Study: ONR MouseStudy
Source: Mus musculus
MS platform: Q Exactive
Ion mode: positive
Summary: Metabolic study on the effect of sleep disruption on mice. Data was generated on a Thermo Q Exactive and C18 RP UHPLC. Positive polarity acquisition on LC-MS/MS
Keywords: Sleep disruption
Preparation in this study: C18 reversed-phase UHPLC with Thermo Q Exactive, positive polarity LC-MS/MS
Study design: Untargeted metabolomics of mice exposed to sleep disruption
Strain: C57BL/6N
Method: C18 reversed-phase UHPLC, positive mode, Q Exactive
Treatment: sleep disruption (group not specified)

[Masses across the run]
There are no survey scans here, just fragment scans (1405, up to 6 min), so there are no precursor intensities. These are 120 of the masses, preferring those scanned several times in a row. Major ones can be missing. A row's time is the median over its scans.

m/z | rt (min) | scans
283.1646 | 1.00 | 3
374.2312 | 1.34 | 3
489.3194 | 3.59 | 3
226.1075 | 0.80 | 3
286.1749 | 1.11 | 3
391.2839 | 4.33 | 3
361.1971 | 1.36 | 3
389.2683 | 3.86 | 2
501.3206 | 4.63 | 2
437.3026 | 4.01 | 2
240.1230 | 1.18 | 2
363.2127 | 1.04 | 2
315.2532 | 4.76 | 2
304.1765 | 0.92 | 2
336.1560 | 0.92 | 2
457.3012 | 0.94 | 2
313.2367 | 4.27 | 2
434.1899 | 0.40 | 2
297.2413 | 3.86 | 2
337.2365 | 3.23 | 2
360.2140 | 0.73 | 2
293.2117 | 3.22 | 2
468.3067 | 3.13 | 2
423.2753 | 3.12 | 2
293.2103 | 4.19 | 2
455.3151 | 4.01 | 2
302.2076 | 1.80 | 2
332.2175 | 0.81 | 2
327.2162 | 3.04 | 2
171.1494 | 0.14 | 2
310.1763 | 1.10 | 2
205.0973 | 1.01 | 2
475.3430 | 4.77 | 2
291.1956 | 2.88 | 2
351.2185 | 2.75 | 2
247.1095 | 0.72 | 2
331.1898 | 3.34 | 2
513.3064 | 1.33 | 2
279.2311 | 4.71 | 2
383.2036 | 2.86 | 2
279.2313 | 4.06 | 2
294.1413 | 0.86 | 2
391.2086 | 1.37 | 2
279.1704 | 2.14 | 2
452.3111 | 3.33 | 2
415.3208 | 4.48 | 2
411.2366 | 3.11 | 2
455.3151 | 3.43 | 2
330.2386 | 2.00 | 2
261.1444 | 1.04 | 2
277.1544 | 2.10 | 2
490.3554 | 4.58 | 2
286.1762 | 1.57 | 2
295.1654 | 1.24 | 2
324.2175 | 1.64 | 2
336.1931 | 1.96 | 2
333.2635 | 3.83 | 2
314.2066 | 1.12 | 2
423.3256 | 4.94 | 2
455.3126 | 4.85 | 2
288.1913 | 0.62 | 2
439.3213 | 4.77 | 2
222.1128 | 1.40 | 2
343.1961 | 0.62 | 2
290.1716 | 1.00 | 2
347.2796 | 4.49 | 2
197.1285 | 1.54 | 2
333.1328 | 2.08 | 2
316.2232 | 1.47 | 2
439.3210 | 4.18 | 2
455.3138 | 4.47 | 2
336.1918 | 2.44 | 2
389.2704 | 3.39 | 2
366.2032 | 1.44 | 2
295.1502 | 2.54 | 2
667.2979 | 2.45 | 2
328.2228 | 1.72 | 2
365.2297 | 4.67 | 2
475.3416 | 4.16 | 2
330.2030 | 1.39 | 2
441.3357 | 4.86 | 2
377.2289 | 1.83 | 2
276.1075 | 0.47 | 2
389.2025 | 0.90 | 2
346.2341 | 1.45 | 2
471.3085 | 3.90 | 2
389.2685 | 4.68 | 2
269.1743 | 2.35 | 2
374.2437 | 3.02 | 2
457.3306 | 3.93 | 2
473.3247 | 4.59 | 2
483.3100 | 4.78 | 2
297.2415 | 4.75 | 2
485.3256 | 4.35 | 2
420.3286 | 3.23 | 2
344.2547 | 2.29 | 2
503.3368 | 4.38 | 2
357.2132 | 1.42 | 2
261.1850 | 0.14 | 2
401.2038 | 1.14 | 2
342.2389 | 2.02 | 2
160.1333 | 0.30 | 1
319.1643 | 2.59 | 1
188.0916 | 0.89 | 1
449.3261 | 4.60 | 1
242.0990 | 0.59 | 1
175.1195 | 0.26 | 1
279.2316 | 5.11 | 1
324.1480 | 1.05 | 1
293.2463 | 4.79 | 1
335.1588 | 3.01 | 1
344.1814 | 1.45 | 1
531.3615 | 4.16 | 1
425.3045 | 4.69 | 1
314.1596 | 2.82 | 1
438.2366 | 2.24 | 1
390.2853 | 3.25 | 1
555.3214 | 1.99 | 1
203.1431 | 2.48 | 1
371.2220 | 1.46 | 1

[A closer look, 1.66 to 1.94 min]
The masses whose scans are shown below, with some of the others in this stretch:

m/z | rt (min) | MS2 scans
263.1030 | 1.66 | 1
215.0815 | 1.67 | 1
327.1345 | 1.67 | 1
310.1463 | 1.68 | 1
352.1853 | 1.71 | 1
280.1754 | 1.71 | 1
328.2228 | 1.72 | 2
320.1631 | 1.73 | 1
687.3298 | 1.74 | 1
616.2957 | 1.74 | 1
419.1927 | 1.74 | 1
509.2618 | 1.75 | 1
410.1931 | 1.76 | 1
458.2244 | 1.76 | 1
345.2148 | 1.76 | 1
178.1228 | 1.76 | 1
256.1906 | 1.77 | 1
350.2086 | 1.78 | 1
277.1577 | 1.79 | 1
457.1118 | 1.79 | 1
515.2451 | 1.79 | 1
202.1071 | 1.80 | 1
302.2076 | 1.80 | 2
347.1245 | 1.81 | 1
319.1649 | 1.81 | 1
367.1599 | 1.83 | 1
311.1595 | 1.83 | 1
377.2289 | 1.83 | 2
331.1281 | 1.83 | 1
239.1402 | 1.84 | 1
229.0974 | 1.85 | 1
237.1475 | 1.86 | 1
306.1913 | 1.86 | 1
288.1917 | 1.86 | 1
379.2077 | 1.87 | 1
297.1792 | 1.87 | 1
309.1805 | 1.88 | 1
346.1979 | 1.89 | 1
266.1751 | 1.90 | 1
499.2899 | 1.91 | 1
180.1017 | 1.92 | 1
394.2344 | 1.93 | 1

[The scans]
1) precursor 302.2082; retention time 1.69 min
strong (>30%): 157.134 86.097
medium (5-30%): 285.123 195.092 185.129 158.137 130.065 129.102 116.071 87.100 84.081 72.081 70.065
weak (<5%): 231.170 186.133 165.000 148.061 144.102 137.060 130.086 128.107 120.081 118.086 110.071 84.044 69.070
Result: Likely formula C14H27N3O4 ([M+H]+, ion C14H28N3O4+). Confidence 0.95.
Peaks:
- m/z 185.129 C9H17N2O2+
- m/z 157.134 C8H17N2O+
- m/z 137.060 C8H9O2+
- m/z 130.065 C9H8N+
- m/z 129.102 C6H13N2O+
- m/z 118.086 C5H12NO2+
- m/z 116.071 C5H10NO2+
- m/z 86.097 C5H12N+
- m/z 84.081 C5H10N+
- m/z 72.081 C4H10N+
- m/z 70.065 C4H8N+

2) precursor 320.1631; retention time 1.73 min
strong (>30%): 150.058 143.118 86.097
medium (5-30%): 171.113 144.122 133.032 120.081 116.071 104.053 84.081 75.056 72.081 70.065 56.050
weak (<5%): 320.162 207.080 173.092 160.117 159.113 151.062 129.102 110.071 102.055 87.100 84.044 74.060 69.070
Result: Likely formula C13H25N3O4S ([M+H]+, ion C13H26N3O4S+). Confidence 1.00.
Structure candidates for C13H25N3O4S [M+H]+, most likely first:
- 0.18 Gly-Ile-Met, CCC(C)C(NC(=O)CN)C(=O)NC(CCSC)C(=O)O
- 0.82 not listed
Peaks:
- m/z 320.162 C13H26N3O4S+ precursor
- m/z 207.080 C7H15N2O3S+
- m/z 171.113 C8H15N2O2+
- m/z 150.058 C5H12NO2S+
- m/z 143.118 C7H15N2O+
- m/z 133.032 C5H9O2S+
- m/z 129.102 C6H13N2O+
- m/z 120.081 C8H10N+
- m/z 116.071 C5H10NO2+
- m/z 104.053 C4H10NS+
- m/z 86.097 C5H12N+
- m/z 84.081 C5H10N+
- m/z 75.056 C2H7N2O+
- m/z 72.081 C4H10N+
- m/z 70.065 C4H8N+
- m/z 56.050 C3H6N+

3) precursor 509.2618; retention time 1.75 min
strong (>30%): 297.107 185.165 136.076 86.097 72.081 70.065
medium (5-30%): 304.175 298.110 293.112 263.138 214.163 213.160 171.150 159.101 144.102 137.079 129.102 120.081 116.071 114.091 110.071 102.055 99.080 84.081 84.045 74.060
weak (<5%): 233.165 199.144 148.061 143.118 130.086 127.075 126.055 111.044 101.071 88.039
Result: Likely formula C24H36N4O8 ([M+H]+, ion C24H37N4O8+). Confidence 0.92.
Peaks:
- m/z 304.175 C14H26NO6+
- m/z 297.107 C13H17N2O6+
- m/z 293.112 C14H17N2O5+
- m/z 263.138 C14H19N2O3+
- m/z 233.165 C14H21N2O+
- m/z 213.160 C11H21N2O2+
- m/z 199.144 C10H19N2O2+
- m/z 185.165 C10H21N2O+
- m/z 171.150 C9H19N2O+
- m/z 159.101 C8H15O3+
- m/z 148.061 C5H10NO4+
- m/z 144.102 C7H14NO2+
- m/z 143.118 C7H15N2O+
- m/z 136.076 C8H10NO+
- m/z 130.086 C6H12NO2+
- m/z 129.102 C6H13N2O+
- m/z 127.075 C7H11O2+
- m/z 126.055 C6H8NO2+
- m/z 120.081 C8H10N+
- m/z 116.071 C5H10NO2+
- m/z 114.091 C6H12NO+
- m/z 111.044 C6H7O2+
- m/z 110.071 C5H8N3+
- m/z 102.055 C4H8NO2+
- m/z 101.071 C4H9N2O+
- m/z 99.080 C6H11O+
- m/z 88.039 C3H6NO2+
- m/z 86.097 C5H12N+
- m/z 84.081 C5H10N+
- m/z 84.045 C4H6NO+
- m/z 74.060 C3H8NO+
- m/z 72.081 C4H10N+
- m/z 70.065 C4H8N+

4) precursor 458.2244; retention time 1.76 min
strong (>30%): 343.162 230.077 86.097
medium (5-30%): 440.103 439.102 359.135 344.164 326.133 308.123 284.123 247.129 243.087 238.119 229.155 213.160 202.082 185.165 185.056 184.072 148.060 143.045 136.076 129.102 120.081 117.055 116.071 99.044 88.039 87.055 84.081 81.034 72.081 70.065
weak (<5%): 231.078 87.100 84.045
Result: Likely formula C19H31N5O8 ([M+H]+, ion C19H32N5O8+). Confidence 0.98.
Peaks:
- m/z 359.135 C17H19N4O5+
- m/z 343.162 C14H23N4O6+
- m/z 326.133 C14H20N3O6+
- m/z 308.123 C14H18N3O5+
- m/z 284.123 C12H18N3O5+
- m/z 247.129 C10H19N2O5+
- m/z 238.119 C11H16N3O3+
- m/z 230.077 C8H12N3O5+
- m/z 229.155 C11H21N2O3+
- m/z 213.160 C11H21N2O2+
- m/z 202.082 C7H12N3O4+
- m/z 185.165 C10H21N2O+
- m/z 185.056 C7H9N2O4+
- m/z 184.072 C7H10N3O3+
- m/z 148.060 C5H10NO4+
- m/z 143.045 C5H7N2O3+
- m/z 136.076 C8H10NO+
- m/z 129.102 C6H13N2O+
- m/z 120.081 C8H10N+
- m/z 117.055 C5H9O3+
- m/z 116.071 C5H10NO2+
- m/z 99.044 C5H7O2+
- m/z 88.039 C3H6NO2+
- m/z 87.055 C3H7N2O+
- m/z 86.097 C5H12N+
- m/z 84.081 C5H10N+
- m/z 84.045 C4H6NO+
- m/z 81.034 C5H5O+
- m/z 72.081 C4H10N+
- m/z 70.065 C4H8N+

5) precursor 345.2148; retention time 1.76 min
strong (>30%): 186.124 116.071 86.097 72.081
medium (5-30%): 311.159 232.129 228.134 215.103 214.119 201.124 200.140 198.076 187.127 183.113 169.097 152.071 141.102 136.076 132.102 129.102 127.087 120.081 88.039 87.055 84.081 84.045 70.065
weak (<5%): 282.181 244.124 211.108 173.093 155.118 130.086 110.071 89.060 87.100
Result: Likely formula C15H28N4O5 ([M+H]+, ion C15H29N4O5+). Confidence 0.97.
Peaks:
- m/z 232.129 C9H18N3O4+
- m/z 228.134 C10H18N3O3+
- m/z 215.103 C9H15N2O4+
- m/z 214.119 C9H16N3O3+
- m/z 211.108 C10H15N2O3+
- m/z 201.124 C9H17N2O3+
- m/z 200.140 C9H18N3O2+
- m/z 198.076 C9H12NO4+
- m/z 186.124 C8H16N3O2+
- m/z 183.113 C9H15N2O2+
- m/z 173.093 C7H13N2O3+
- m/z 169.097 C8H13N2O2+
- m/z 155.118 C8H15N2O+
- m/z 152.071 C8H10NO2+
- m/z 141.102 C7H13N2O+
- m/z 136.076 C8H10NO+
- m/z 132.102 C6H14NO2+
- m/z 130.086 C6H12NO2+
- m/z 129.102 C6H13N2O+
- m/z 127.087 C6H11N2O+
- m/z 120.081 C8H10N+
- m/z 116.071 C5H10NO2+
- m/z 110.071 C5H8N3+
- m/z 89.060 C4H9O2+
- m/z 88.039 C3H6NO2+
- m/z 87.055 C3H7N2O+
- m/z 86.097 C5H12N+
- m/z 84.081 C5H10N+
- m/z 84.045 C4H6NO+
- m/z 72.081 C4H10N+
- m/z 70.065 C4H8N+

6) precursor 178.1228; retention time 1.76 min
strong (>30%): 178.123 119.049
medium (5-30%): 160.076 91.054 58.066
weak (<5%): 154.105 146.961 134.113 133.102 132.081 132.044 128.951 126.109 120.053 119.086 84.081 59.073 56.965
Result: Composition C11H16NO+; not identified further. Confidence 1.00.
Structure candidates for C11H16NO [M]+, most likely first:
- 0.34 (3-formylphenyl)methyl-trimethylazanium, C[N+](C)(C)Cc1cccc(C=O)c1
- 0.27 (2-formylphenyl)methyl-trimethylazanium, C[N+](C)(C)Cc1ccccc1C=O
- 0.16 trimethyl(phenacyl)azanium, C[N+](C)(C)CC(=O)c1ccccc1
- 0.04 (4-formylphenyl)methyl-trimethylazanium, C[N+](C)(C)Cc1ccc(C=O)cc1
- 0.19 not listed
Peaks:
- m/z 178.123 C11H16NO+ precursor
- m/z 132.081 C9H10N+ loss of C2H6O
- m/z 119.049 C8H7O+ loss of C3H9N
- m/z 91.054 C7H7+ loss of C4H9NO
- m/z 58.066 C3H8N+

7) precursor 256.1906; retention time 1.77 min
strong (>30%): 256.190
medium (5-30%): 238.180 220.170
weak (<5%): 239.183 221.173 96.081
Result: Likely formula C14H25NO3 ([M+H]+, ion C14H26NO3+). Confidence 0.89.
Peaks:
- m/z 256.190 C14H26NO3+ precursor
- m/z 238.180 C14H24NO2+ loss of H2O
- m/z 220.170 C14H22NO+ loss of 2 H2O
- m/z 96.081 C6H10N+

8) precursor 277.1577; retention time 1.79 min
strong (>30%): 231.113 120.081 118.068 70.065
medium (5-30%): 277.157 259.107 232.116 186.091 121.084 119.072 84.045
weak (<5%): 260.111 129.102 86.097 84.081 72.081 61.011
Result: Likely formula C12H24N2O3S ([M+H]+, ion C12H25N2O3S+). Confidence 0.96. Likely class: Carboxylic acids and derivatives.
Structure candidates for C12H24N2O3S [M+H]+, most likely first:
- 0.15 CCC(C)C(NC(=O)C(CCSC)NC)C(=O)O (in silico)
- 0.04 CNC(CCSC)C(=O)NC(CC(C)C)C(=O)O (in silico)
- 0.81 not listed
Peaks:
- m/z 277.157 C12H25N2O3S+ precursor
- m/z 120.081 C8H10N+
- m/z 118.068 C5H12NS+
- m/z 84.045 C4H6NO+
- m/z 72.081 C4H10N+
- m/z 70.065 C4H8N+
- m/z 61.011 C2H5S+

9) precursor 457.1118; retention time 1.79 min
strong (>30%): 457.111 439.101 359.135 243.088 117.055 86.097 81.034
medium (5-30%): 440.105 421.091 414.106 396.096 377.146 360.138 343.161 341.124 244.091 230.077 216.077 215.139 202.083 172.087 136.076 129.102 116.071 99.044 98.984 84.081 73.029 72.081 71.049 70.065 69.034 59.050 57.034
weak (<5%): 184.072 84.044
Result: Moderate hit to flavin mononucleotide, Cc1cc2nc3c(=O)[nH]c(=O)nc-3n(CC(O)C(O)C(O)COP(=O)(O)O)c2cc1C; C17H21N4O9P as [M+H]+. The formula is firmer than the structure. Class: Nucleosides, nucleotides, and analogues > Flavin nucleotides.
Peaks:
- m/z 457.111 C17H22N4O9P+ precursor
- m/z 439.101 C17H20N4O8P+ loss of H2O
- m/z 421.091 C17H18N4O7P+ loss of 2 H2O
- m/z 414.106 C16H21N3O8P+ loss of HNCO
- m/z 396.096 C16H19N3O7P+ loss of CH3NO2
- m/z 377.146 C17H21N4O6+ loss of HPO3
- m/z 359.135 C17H19N4O5+ loss of H3PO4
- m/z 216.077 C11H10N3O2+
- m/z 172.087 C10H10N3+
- m/z 117.055 C5H9O3+
- m/z 116.071 C5H10NO2+
- m/z 99.044 C5H7O2+
- m/z 98.984 H4O4P+
- m/z 84.081 C5H10N+
- m/z 81.034 C5H5O+
- m/z 72.081 C4H10N+
- m/z 71.049 C4H7O+
- m/z 70.065 C4H8N+
- m/z 69.034 C4H5O+
- m/z 59.050 C3H7O+
- m/z 57.034 C3H5O+

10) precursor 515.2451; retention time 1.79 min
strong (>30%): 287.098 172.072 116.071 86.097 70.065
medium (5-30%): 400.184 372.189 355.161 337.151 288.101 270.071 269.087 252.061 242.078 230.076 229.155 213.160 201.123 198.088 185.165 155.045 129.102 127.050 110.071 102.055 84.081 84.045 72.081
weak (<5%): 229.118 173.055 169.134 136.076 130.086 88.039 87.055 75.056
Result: Likely formula C21H34N6O9 ([M+H]+, ion C21H35N6O9+). Confidence 0.97. Likely class: Polypeptides.
Peaks:
- m/z 400.184 C16H26N5O7+
- m/z 372.189 C15H26N5O6+
- m/z 355.161 C15H23N4O6+
- m/z 287.098 C10H15N4O6+
- m/z 252.061 C10H10N3O5+
- m/z 242.078 C9H12N3O5+
- m/z 230.076 C8H12N3O5+
- m/z 229.155 C11H21N2O3+
- m/z 213.160 C11H21N2O2+
- m/z 201.123 C9H17N2O3+
- m/z 198.088 C8H12N3O3+
- m/z 185.165 C10H21N2O+
- m/z 172.072 C6H10N3O3+
- m/z 169.134 C9H17N2O+
- m/z 155.045 C6H7N2O3+
- m/z 136.076 C8H10NO+
- m/z 130.086 C6H12NO2+
- m/z 129.102 C6H13N2O+
- m/z 127.050 C5H7N2O2+
- m/z 116.071 C5H10NO2+
- m/z 110.071 C5H8N3+
- m/z 102.055 C4H8NO2+
- m/z 88.039 C3H6NO2+
- m/z 87.055 C3H7N2O+
- m/z 86.097 C5H12N+
- m/z 84.081 C5H10N+
- m/z 84.045 C4H6NO+
- m/z 72.081 C4H10N+
- m/z 70.065 C4H8N+

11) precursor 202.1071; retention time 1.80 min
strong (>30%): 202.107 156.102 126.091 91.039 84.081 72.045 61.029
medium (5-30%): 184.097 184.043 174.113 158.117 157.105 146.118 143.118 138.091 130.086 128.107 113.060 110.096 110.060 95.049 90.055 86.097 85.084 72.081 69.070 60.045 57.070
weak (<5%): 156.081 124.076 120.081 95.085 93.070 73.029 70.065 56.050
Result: Composition C9H16NO4+; not identified further. Confidence 0.97.
Peaks:
- m/z 202.107 C9H16NO4+ precursor
- m/z 184.097 C9H14NO3+ loss of H2O
- m/z 174.113 C8H16NO3+ loss of CO
- m/z 158.117 C8H16NO2+ loss of CO2
- m/z 156.102 C8H14NO2+ loss of CH2O2
- m/z 146.118 C7H16NO2+ loss of C2O2
- m/z 138.091 C8H12NO+ loss of CH2O2 + H2O
- m/z 130.086 C6H12NO2+ loss of C3H4O2
- m/z 128.107 C7H14NO+ loss of C2H2O3
- m/z 126.091 C7H12NO+ loss of C2H4O3
- m/z 124.076 C7H10NO+ loss of C2H6O3
- m/z 120.081 C8H10N+
- m/z 113.060 C6H9O2+ loss of C3H7NO2
- m/z 110.096 C7H12N+ loss of C2H4O4
- m/z 110.060 C6H8NO+ loss of C3H8O3
- m/z 95.085 C7H11+
- m/z 95.049 C6H7O+
- m/z 93.070 C7H9+
- m/z 91.039 C3H7O3+
- m/z 90.055 C3H8NO2+
- m/z 86.097 C5H12N+
- m/z 84.081 C5H10N+
- m/z 73.029 C3H5O2+
- m/z 72.081 C4H10N+
- m/z 72.045 C3H6NO+
- m/z 69.070 C5H9+
- m/z 61.029 C2H5O2+
- m/z 60.045 C2H6NO+
- m/z 57.070 C4H9+

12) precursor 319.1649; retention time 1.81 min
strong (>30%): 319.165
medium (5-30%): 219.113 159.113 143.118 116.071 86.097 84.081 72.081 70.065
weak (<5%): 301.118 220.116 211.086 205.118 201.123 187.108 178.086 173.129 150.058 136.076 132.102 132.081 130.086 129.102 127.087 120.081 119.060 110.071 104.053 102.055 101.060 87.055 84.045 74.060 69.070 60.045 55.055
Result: Composition C17H23N2O4+; not identified further. This ion alone may not settle the call. Confidence 0.95.
Peaks:
- m/z 319.165 C17H23N2O4+ precursor
- m/z 219.113 C12H15N2O2+
- m/z 205.118 C8H17N2O4+
- m/z 201.123 C9H17N2O3+
- m/z 187.108 C8H15N2O3+
- m/z 178.086 C10H12NO2+
- m/z 173.129 C8H17N2O2+
- m/z 159.113 C7H15N2O2+
- m/z 143.118 C7H15N2O+
- m/z 136.076 C8H10NO+
- m/z 132.102 C6H14NO2+
- m/z 132.081 C9H10N+
- m/z 130.086 C6H12NO2+
- m/z 129.102 C6H13N2O+
- m/z 127.087 C6H11N2O+
- m/z 120.081 C8H10N+
- m/z 119.060 C7H7N2+
- m/z 116.071 C5H10NO2+
- m/z 102.055 C4H8NO2+
- m/z 101.060 C5H9O2+
- m/z 87.055 C3H7N2O+
- m/z 86.097 C5H12N+
- m/z 84.081 C5H10N+
- m/z 84.045 C4H6NO+
- m/z 74.060 C3H8NO+
- m/z 72.081 C4H10N+
- m/z 70.065 C4H8N+
- m/z 69.070 C5H9+
- m/z 60.045 C2H6NO+
- m/z 55.055 C4H7+

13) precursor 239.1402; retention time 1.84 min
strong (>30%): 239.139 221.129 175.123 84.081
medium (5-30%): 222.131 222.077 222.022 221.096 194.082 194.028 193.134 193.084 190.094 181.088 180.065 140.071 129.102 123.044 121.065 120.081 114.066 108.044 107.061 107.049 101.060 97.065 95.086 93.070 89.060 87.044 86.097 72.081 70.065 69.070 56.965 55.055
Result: Composition C12H19N2O3+; not identified further. Confidence 0.99.
Peaks:
- m/z 239.139 C12H19N2O3+ precursor
- m/z 221.129 C12H17N2O2+ loss of H2O
- m/z 194.082 C10H12NO3+ loss of C2H7N
- m/z 193.134 C11H17N2O+ loss of CH2O2
- m/z 180.065 C9H10NO3+ loss of C3H9N
- m/z 175.123 C11H15N2+ loss of CH2O2 + H2O
- m/z 140.071 C7H10NO2+ loss of C5H9NO
- m/z 129.102 C6H13N2O+
- m/z 123.044 C7H7O2+
- m/z 121.065 C8H9O+
- m/z 120.081 C8H10N+
- m/z 108.044 C6H6NO+
- m/z 107.061 C6H7N2+
- m/z 107.049 C7H7O+
- m/z 101.060 C5H9O2+
- m/z 97.065 C6H9O+
- m/z 95.086 C7H11+
- m/z 93.070 C7H9+
- m/z 87.044 C4H7O2+
- m/z 86.097 C5H12N+
- m/z 84.081 C5H10N+
- m/z 72.081 C4H10N+
- m/z 70.065 C4H8N+
- m/z 69.070 C5H9+
- m/z 55.055 C4H7+

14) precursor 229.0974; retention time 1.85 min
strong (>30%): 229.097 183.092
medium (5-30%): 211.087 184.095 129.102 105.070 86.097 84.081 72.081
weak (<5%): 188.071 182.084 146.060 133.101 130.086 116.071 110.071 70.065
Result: Ion formula probably C13H13N2O2+. Confidence 0.76.
Structure candidates for C13H12N2O2 [M+H]+, most likely first:
- 0.32 CC1=NC(C(=O)O)Cc2c1[nH]c1ccccc21
- 0.68 not listed
Peaks:
- m/z 229.097 C13H13N2O2+ precursor
- m/z 211.087 C13H11N2O+ loss of H2O
- m/z 188.071 C11H10NO2+ loss of C2H3N
- m/z 183.092 C12H11N2+ loss of CH2O2
- m/z 105.070 C8H9+
- m/z 70.065 C4H8N+

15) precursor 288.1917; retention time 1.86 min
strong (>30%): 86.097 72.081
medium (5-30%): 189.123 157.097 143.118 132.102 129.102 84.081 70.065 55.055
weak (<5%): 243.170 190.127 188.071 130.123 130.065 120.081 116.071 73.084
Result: Likely formula C13H25N3O4 ([M+H]+, ion C13H26N3O4+). Confidence 0.99. Likely class: Polypeptides.
Structure candidates for C13H25N3O4 [M+H]+, most likely first:
- 0.36 Val-Gly-Ile, CCC(C)C(NC(=O)CNC(=O)C(N)C(C)C)C(=O)O
- 0.09 Val-Gly-Leu, CC(C)CC(NC(=O)CNC(=O)C(N)C(C)C)C(=O)O
- 0.55 not listed
Peaks:
- m/z 189.123 C8H17N2O3+ loss of C5H9NO
- m/z 157.097 C7H13N2O2+
- m/z 143.118 C7H15N2O+
- m/z 132.102 C6H14NO2+
- m/z 129.102 C6H13N2O+
- m/z 86.097 C5H12N+
- m/z 84.081 C5H10N+
- m/z 72.081 C4H10N+
- m/z 70.065 C4H8N+
- m/z 55.055 C4H7+

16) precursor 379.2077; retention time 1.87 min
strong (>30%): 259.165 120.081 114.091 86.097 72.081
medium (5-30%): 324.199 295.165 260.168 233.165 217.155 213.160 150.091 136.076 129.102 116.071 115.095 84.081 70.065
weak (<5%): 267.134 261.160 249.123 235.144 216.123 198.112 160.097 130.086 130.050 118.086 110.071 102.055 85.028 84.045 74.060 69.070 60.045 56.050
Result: Likely formula C16H30N2O8 ([M+H]+, ion C16H31N2O8+). Confidence 0.94. Likely class: Carboxylic acids and derivatives.
Peaks:
- m/z 295.165 C15H23N2O4+
- m/z 261.160 C15H21N2O2+
- m/z 259.165 C12H23N2O4+
- m/z 233.165 C14H21N2O+
- m/z 217.155 C10H21N2O3+
- m/z 213.160 C11H21N2O2+
- m/z 150.091 C9H12NO+
- m/z 136.076 C8H10NO+
- m/z 129.102 C6H13N2O+
- m/z 120.081 C8H10N+
- m/z 116.071 C5H10NO2+
- m/z 114.091 C6H12NO+
- m/z 86.097 C5H12N+
- m/z 85.028 C4H5O2+
- m/z 84.081 C5H10N+
- m/z 84.045 C4H6NO+
- m/z 72.081 C4H10N+
- m/z 70.065 C4H8N+

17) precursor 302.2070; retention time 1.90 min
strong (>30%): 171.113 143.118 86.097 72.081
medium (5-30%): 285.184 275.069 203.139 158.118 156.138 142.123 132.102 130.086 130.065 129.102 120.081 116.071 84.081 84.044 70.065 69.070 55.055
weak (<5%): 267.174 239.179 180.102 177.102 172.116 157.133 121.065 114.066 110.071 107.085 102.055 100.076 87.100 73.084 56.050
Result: Likely formula C14H27N3O4 ([M+H]+, ion C14H28N3O4+). Confidence 0.94.
Structure candidates for C14H27N3O4 [M+H]+, most likely first:
- 0.17 Ala-Val-Ile, CCC(C)C(NC(=O)C(NC(=O)C(C)N)C(C)C)C(=O)O
- 0.12 Ala-Val-Leu, CC(C)CC(NC(=O)C(NC(=O)C(C)N)C(C)C)C(=O)O
- 0.71 not listed
Peaks:
- m/z 203.139 C9H19N2O3+ loss of C5H9NO
- m/z 171.113 C8H15N2O2+
- m/z 158.118 C8H16NO2+
- m/z 157.133 C8H17N2O+
- m/z 156.138 C9H18NO+
- m/z 143.118 C7H15N2O+
- m/z 142.123 C8H16NO+
- m/z 132.102 C6H14NO2+
- m/z 130.086 C6H12NO2+
- m/z 130.065 C9H8N+
- m/z 129.102 C6H13N2O+
- m/z 120.081 C8H10N+
- m/z 116.071 C5H10NO2+
- m/z 110.071 C5H8N3+
- m/z 102.055 C4H8NO2+
- m/z 86.097 C5H12N+
- m/z 84.081 C5H10N+
- m/z 84.044 C4H6NO+
- m/z 72.081 C4H10N+
- m/z 70.065 C4H8N+
- m/z 69.070 C5H9+
- m/z 55.055 C4H7+

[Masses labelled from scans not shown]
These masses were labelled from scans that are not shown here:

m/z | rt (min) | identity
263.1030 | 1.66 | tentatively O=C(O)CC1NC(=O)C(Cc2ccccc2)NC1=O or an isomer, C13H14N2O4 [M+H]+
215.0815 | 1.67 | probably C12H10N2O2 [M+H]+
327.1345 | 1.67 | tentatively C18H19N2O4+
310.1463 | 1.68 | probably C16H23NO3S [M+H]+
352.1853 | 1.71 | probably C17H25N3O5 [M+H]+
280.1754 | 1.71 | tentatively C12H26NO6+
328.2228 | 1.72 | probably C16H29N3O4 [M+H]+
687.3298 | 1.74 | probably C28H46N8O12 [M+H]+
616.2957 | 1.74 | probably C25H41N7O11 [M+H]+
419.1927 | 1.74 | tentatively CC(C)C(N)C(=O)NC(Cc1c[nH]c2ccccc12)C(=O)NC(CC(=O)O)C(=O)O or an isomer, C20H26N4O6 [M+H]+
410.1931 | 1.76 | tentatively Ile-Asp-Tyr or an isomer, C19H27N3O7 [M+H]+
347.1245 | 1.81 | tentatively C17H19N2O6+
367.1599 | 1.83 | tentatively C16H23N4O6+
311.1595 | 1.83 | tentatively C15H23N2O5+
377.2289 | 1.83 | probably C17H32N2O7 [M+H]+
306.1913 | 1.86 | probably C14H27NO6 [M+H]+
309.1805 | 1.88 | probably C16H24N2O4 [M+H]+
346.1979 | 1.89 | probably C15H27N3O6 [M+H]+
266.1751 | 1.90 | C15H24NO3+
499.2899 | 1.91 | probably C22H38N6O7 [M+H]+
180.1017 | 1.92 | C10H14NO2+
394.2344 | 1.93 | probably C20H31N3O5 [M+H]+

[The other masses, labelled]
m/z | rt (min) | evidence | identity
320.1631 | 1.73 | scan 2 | probably C13H25N3O4S [M+H]+
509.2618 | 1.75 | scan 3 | probably C24H36N4O8 [M+H]+
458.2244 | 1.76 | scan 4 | probably C19H31N5O8 [M+H]+
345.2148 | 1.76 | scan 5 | probably C15H28N4O5 [M+H]+
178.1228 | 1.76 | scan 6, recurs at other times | C11H16NO+ (perhaps background, or a peak's tail)
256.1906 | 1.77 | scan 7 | probably C14H25NO3 [M+H]+
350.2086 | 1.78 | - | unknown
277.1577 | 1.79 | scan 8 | probably C12H24N2O3S [M+H]+
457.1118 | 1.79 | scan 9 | tentatively flavin mononucleotide or an isomer, C17H21N4O9P [M+H]+
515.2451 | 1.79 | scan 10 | probably C21H34N6O9 [M+H]+
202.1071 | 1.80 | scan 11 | C9H16NO4+
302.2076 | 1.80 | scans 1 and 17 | probably C14H27N3O4 [M+H]+
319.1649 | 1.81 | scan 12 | probably C17H23N2O4+
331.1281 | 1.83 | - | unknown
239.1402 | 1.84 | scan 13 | C12H19N2O3+
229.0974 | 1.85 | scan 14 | tentatively C13H13N2O2+
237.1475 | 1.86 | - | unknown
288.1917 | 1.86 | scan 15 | probably C13H25N3O4 [M+H]+
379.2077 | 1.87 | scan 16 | probably C16H30N2O8 [M+H]+
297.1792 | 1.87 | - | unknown